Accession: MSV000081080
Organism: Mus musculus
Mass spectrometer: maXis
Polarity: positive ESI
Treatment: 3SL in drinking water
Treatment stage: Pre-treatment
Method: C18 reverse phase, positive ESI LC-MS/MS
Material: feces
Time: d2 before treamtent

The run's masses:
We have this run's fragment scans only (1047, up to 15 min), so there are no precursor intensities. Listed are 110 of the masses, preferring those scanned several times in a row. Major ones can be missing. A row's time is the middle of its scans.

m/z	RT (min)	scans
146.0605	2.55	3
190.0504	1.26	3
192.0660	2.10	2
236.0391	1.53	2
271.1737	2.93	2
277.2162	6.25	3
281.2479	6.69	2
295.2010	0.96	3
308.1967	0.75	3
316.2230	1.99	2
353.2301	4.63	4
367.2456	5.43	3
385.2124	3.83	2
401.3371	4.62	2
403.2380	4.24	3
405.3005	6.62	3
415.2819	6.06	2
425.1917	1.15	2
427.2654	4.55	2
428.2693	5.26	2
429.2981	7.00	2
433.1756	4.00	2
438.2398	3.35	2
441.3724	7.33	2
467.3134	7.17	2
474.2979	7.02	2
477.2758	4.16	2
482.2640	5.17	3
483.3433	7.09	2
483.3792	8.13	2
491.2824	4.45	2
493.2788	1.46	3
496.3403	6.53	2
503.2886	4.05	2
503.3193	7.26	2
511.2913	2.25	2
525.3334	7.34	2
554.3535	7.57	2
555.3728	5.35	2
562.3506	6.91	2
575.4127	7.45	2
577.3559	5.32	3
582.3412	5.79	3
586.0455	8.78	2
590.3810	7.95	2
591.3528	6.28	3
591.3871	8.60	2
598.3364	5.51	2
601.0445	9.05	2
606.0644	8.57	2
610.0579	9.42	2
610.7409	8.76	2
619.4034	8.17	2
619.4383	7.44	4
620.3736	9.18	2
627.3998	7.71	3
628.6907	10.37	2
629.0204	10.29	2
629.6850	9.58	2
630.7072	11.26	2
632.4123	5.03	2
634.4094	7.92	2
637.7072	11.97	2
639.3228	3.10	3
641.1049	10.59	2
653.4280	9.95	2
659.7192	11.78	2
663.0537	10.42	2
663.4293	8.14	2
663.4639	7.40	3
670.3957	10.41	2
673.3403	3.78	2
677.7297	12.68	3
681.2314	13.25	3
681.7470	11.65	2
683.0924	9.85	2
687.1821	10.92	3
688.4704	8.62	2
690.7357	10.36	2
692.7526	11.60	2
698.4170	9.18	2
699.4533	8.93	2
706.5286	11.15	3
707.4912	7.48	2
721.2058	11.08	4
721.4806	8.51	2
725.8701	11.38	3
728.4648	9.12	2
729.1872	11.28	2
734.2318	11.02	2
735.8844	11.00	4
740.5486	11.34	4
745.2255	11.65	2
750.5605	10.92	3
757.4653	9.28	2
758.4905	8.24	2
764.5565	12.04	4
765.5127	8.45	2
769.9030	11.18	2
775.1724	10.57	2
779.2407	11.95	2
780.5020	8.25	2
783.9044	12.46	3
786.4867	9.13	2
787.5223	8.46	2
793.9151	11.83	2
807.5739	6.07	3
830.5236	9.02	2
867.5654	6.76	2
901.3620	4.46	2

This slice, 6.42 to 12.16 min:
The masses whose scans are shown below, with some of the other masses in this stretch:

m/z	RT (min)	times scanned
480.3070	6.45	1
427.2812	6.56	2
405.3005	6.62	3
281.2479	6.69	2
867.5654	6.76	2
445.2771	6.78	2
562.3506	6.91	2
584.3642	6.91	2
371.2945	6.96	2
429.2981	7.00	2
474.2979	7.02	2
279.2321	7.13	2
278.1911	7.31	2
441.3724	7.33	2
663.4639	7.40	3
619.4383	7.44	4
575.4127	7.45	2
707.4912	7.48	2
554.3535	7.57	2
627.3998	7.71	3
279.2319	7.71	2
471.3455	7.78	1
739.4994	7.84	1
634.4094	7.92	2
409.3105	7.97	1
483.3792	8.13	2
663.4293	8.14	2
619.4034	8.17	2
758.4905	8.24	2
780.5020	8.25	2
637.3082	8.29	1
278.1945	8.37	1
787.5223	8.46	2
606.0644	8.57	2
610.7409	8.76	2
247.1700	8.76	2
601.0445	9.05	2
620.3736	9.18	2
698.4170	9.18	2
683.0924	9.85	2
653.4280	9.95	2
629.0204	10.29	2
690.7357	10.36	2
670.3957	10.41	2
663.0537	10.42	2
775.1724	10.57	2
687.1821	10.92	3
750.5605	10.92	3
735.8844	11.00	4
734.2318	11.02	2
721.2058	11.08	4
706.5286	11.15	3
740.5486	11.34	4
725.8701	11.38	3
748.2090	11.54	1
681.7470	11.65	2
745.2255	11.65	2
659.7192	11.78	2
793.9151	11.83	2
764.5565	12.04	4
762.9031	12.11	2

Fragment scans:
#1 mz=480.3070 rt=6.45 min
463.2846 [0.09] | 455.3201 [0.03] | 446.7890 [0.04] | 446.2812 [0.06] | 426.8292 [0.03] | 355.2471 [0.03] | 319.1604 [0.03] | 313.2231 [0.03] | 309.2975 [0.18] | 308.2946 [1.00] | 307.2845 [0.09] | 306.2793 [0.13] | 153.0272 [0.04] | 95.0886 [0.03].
C23H47NO7P+; most likely C23H46NO7P as [M+H]+. No structure assigned. Confidence 0.78. Likely class: Glycerophospholipids.
Assigned peaks:
463.2846 = C23H44O7P+ (loss of NH3)
308.2946 = C20H38NO+
306.2793 = C20H36NO+
Ranked candidates for C23H46NO7P [M+H]+:
GP-NAE 18:1, CCCCCCCCC=CCCCCCCCC(=O)NCCOP(=O)(O)OCC(O)CO, p=66%
CCCCCCCCC=CCCCCCCCC(=O)C(CN)OP(=O)(O)OCC(O)CO, p=4%
something else, p=30%

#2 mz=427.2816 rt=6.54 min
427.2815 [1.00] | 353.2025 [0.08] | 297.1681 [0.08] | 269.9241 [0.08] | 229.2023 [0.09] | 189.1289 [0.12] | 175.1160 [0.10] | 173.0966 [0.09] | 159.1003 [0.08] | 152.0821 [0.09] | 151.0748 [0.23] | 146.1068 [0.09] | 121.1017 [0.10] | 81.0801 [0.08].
Composition C25H40NaO4+; not identified further. Another ion of the same compound would help confirm this.

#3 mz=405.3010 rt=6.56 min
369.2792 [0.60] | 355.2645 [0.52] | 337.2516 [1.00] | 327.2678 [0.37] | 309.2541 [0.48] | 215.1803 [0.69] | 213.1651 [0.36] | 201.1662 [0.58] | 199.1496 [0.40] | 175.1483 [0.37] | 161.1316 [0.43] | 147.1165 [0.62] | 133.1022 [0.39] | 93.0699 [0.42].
Tentatively methyl (3alpha)-3-hydroxy-12-oxocholan-24-oate, COC(=O)CCC(C)C1CCC2C3CCC4CC(O)CCC4(C)C3CC(=O)C12C or a related isomer (C25H40O4, [M+H]+).

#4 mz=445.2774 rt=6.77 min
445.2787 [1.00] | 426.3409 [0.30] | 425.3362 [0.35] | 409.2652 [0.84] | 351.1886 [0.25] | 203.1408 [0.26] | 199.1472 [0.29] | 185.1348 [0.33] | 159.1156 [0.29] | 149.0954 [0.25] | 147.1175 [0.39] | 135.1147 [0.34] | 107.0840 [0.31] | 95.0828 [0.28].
Low-mass fragments fit 147.1175 C11H15+. No formula scored well. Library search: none.

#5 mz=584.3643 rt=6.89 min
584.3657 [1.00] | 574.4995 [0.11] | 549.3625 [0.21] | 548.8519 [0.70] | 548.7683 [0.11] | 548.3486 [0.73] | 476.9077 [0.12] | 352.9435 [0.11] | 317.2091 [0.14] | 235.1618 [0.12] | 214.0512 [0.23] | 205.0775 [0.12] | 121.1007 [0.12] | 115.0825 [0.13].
Low-mass fragments fit 121.1007 C9H13+. No formula scored well. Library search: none.

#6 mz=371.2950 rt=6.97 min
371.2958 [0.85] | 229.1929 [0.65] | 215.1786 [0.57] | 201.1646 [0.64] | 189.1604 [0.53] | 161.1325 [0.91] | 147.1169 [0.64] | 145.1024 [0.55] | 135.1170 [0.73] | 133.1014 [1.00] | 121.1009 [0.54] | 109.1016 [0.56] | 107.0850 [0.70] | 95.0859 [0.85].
C25H39O2+; most likely C25H42O4 as [M+H-2H2O]+. No structure assigned. Confidence 0.79. Likely class: Steroids and steroid derivatives.
Assigned peaks:
371.2958 = precursor
215.1786 = C16H23+
201.1646 = C15H21+
161.1325 = C12H17+
147.1169 = C11H15+
135.1170 = C10H15+
133.1014 = C10H13+
121.1009 = C9H13+
109.1016 = C8H13+
107.0850 = C8H11+
95.0859 = C7H11+
Ranked candidates for C25H42O4 [M+H-2H2O]+:
COC(=O)CCC(C)C1CCC2C3CC(O)C4CC(O)CCC4(C)C3CCC12C, p=6%
Homochenodeoxycholic acid, CC(CCCC(=O)O)C1CCC2C3C(O)CC4CC(O)CCC4(C)C3CCC12C, p=4%
COC(=O)CCC(C)C1CCC2C3CCC4CC(O)CCC4(C)C3C(O)CC12C, p=4%
something else, p=86%

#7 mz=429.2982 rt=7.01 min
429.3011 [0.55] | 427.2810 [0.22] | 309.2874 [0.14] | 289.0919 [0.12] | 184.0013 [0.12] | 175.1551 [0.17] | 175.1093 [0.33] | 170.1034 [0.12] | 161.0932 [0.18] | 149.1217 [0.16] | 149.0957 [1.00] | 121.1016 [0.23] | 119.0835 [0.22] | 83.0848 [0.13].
Tentative composition C27H41O4+. This scan alone may not settle the call. Much of the strong signal is not assigned to this ion.

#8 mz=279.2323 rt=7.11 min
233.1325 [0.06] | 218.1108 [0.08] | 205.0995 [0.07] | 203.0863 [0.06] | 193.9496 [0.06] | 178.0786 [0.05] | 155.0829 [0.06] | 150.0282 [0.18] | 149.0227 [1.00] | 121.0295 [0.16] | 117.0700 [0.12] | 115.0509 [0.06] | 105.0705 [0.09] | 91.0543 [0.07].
Tentative composition C18H31O2+. Much of the strong signal is not assigned to this ion.

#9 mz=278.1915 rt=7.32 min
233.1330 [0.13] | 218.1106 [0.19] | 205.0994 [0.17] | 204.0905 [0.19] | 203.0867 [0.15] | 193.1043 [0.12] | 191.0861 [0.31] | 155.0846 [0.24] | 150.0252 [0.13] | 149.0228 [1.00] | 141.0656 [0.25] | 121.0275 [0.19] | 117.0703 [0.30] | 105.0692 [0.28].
Tentative composition C20H24N+. Much of the strong signal is not assigned to this ion.

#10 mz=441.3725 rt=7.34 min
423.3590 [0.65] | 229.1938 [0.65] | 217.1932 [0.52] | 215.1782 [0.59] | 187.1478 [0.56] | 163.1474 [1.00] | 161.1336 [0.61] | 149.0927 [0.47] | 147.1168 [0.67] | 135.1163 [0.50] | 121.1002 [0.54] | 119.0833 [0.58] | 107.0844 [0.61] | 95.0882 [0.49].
Likely Soyaspongenol C, CC1(C)C=CC2(C)CCC3(C)C(=CCC4C5(C)CCC(O)C(C)(CO)C5CCC43C)C2C1 (C30H48O2, [M+H]+). Confidence 0.78.
Assigned peaks:
423.3590 = C30H47O+ (loss of H2O)
229.1938 = C17H25+
217.1932 = C16H25+
215.1782 = C16H23+
187.1478 = C14H19+
163.1474 = C12H19+
147.1168 = C11H15+
135.1163 = C10H15+
121.1002 = C9H13+
107.0844 = C8H11+
Ranked candidates for C30H48O2 [M+H]+:
Soyaspongenol C, CC1(C)C=CC2(C)CCC3(C)C(=CCC4C5(C)CCC(O)C(C)(CO)C5CCC43C)C2C1, p=78%
allobetulone, CC1(C)CCC23CCC4(C)C(CCC5C6(C)CCC(=O)C(C)(C)C6CCC54C)C2C1OC3, p=9%
something else, p=13%

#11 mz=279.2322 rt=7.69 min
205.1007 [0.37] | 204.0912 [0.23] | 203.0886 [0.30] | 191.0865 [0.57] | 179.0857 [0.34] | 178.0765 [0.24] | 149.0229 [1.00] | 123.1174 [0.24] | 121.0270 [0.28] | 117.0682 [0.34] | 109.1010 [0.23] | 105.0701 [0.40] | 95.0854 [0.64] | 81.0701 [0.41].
Tentative composition C18H31O2+. Much of the strong signal is not assigned to this ion.

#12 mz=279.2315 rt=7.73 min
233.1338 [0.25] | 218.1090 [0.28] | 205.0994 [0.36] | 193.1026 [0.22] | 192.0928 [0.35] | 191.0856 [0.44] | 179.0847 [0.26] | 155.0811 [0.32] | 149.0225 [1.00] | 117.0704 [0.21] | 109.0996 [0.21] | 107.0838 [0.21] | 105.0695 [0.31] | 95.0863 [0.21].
Tentative composition C18H31O2+. Much of the strong signal is not assigned to this ion.

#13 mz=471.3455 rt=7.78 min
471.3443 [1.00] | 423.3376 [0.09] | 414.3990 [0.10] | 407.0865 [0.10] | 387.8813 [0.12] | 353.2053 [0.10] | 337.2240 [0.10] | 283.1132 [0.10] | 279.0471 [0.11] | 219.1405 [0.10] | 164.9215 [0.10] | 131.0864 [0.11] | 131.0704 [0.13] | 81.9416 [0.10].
Tentative composition C30H47O4+.

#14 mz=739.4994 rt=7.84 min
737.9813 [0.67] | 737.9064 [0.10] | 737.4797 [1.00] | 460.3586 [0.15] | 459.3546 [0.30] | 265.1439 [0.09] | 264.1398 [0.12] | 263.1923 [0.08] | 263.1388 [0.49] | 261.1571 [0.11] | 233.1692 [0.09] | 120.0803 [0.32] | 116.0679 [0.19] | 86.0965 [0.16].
Low-mass fragments fit 120.0803 C8H10N+, 86.0965 C5H12N+. Possible markers: 120.0803 (phenylalanine immonium), 86.0965 (leucine or isoleucine immonium). No formula scored well. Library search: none.

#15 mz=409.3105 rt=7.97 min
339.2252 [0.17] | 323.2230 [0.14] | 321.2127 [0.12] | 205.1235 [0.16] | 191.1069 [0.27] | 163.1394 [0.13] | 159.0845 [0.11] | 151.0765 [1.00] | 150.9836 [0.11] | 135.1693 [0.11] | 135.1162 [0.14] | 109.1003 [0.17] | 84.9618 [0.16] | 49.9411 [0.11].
Tentative composition C28H41O2+.

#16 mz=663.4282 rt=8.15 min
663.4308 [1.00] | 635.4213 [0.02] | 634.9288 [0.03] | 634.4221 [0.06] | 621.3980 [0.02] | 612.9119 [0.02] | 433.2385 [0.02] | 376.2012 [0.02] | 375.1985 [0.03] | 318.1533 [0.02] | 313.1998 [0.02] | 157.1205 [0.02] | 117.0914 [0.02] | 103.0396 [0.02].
Low-mass fragments fit 117.0914 C6H13O2+, 103.0396 C4H7O3+. No formula scored well. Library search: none.

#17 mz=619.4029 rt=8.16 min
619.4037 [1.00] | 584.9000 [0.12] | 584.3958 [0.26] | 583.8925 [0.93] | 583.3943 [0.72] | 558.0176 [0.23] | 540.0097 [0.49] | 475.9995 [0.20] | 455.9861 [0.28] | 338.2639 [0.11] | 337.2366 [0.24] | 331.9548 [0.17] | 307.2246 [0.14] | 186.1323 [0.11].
No formula scored well. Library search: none.

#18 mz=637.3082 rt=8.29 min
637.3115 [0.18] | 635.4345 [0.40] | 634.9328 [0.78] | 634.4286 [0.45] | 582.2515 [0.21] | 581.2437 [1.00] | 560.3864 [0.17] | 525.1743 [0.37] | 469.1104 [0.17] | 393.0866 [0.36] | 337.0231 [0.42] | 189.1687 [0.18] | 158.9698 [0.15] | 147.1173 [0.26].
Neutral losses: C4H8 to 581.2437. Low-mass fragments fit 147.1173 C11H15+. No formula scored well. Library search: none.

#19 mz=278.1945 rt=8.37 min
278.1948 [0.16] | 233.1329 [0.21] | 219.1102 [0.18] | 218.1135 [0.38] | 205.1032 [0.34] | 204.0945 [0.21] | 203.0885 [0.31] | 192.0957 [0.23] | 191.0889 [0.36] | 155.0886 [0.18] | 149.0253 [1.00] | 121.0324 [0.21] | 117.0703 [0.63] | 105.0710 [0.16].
Low-mass fragments fit 117.0703 C9H9+. Formula candidates: C17H28NS+, score 0.16. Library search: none.

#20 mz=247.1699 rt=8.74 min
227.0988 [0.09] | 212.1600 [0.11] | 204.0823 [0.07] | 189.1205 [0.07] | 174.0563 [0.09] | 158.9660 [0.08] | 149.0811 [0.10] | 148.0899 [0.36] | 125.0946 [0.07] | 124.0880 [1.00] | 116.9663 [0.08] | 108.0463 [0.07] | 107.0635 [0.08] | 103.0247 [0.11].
Tentative composition C16H23O2+. Confidence 0.77.

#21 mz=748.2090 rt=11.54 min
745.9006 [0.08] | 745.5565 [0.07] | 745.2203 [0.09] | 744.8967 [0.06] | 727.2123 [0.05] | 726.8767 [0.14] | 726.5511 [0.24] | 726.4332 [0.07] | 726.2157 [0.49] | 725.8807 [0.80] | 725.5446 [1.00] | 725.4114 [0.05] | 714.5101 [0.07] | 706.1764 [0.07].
Tentative composition C34H38NO18+. Much of the strong signal is not assigned to this ion.

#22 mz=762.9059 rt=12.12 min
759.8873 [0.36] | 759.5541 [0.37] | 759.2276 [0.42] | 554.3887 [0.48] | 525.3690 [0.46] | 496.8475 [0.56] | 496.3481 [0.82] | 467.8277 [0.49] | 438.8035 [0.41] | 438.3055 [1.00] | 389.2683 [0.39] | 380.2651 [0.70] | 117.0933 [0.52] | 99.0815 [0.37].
Neutral losses: C12H20O10 to 438.8035. Low-mass fragments fit 99.0815 C6H11O+. No formula scored well. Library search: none.

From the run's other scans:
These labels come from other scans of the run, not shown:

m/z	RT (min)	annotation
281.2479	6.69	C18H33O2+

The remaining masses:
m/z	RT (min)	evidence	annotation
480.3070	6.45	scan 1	probably C23H46NO7P [M+H]+
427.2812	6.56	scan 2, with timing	probably [M+Na]+ of the molecule that gives 405.3005 (C25H40O4)
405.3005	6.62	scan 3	tentatively methyl (3alpha)-3-hydroxy-12-oxocholan-24-oate or an isomer, C25H40O4 [M+H]+
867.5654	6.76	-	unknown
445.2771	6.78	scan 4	unknown
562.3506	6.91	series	probably a PEG-type polymer or detergent, in a series 44.026 Da apart in neutral mass
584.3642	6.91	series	probably a PEG-type polymer or detergent, in a series 44.026 Da apart in neutral mass
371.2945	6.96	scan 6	probably C25H42O4 [M+H-2H2O]+
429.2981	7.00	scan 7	tentatively C27H41O4+ (the spectrum may be mixed)
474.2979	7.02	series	probably a PEG-type polymer or detergent, in a series 44.026 Da apart in neutral mass
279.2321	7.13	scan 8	tentatively C18H31O2+ (the spectrum may be mixed)
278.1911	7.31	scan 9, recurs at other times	tentatively C20H24N+ (the spectrum may be mixed) (perhaps background, or a peak's tail)
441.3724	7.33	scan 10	likely Soyaspongenol C, C30H48O2 [M+H]+
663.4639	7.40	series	probably a PEG-type polymer or detergent, in a series 44.026 Da apart in neutral mass
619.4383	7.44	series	probably a PEG-type polymer or detergent, in a series 44.026 Da apart in neutral mass
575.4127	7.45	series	probably a PEG-type polymer or detergent, in a series 44.026 Da apart in neutral mass
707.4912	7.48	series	probably a PEG-type polymer or detergent, in a series 44.026 Da apart in neutral mass
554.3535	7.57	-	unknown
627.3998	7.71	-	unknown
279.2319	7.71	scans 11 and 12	tentatively C18H31O2+ (the spectrum may be mixed)
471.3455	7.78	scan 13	tentatively C30H47O4+
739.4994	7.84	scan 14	unknown
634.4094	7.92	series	probably a PEG-type polymer or detergent, in a series 44.026 Da apart in neutral mass
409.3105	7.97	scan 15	tentatively C28H41O2+
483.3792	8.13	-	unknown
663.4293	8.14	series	probably a PEG-type polymer or detergent, in a series 44.026 Da apart in neutral mass
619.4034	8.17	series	probably a PEG-type polymer or detergent, in a series 44.026 Da apart in neutral mass
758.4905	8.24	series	probably a PEG-type polymer or detergent, in a series 44.026 Da apart in neutral mass
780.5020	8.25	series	probably a PEG-type polymer or detergent, in a series 44.026 Da apart in neutral mass
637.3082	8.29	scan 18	unknown
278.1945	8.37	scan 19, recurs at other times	unknown (perhaps background, or a peak's tail)
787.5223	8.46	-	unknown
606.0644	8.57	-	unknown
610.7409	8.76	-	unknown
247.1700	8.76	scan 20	tentatively C16H23O2+
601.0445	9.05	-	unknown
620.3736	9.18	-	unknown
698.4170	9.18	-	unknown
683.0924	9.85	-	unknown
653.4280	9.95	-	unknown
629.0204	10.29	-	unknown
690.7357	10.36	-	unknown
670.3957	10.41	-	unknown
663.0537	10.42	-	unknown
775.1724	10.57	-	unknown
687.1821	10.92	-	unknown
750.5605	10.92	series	probably a PEG-type polymer or detergent, in a series 44.026 Da apart in neutral mass
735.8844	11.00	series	probably a PEG-type polymer or detergent, in a series 44.026 Da apart in neutral mass
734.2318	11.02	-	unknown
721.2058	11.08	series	probably a PEG-type polymer or detergent, in a series 44.026 Da apart in neutral mass
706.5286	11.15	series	probably a PEG-type polymer or detergent, in a series 44.026 Da apart in neutral mass
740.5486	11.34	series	probably a PEG-type polymer or detergent, in a series 44.026 Da apart in neutral mass
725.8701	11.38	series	probably a PEG-type polymer or detergent, in a series 44.026 Da apart in neutral mass
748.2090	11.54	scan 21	tentatively C34H38NO18+ (the spectrum may be mixed)
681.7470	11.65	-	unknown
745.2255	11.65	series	probably a PEG-type polymer or detergent, in a series 44.026 Da apart in neutral mass
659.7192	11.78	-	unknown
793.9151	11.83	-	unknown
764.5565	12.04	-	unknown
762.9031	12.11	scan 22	unknown

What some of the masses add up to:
- At 6.62 min, 2 masses probably come from one molecule, tentatively methyl (3alpha)-3-hydroxy-12-oxocholan-24-oate or an isomer (C25H40O4): 405.3005 [M+H]+ and 427.2812 [M+Na]+.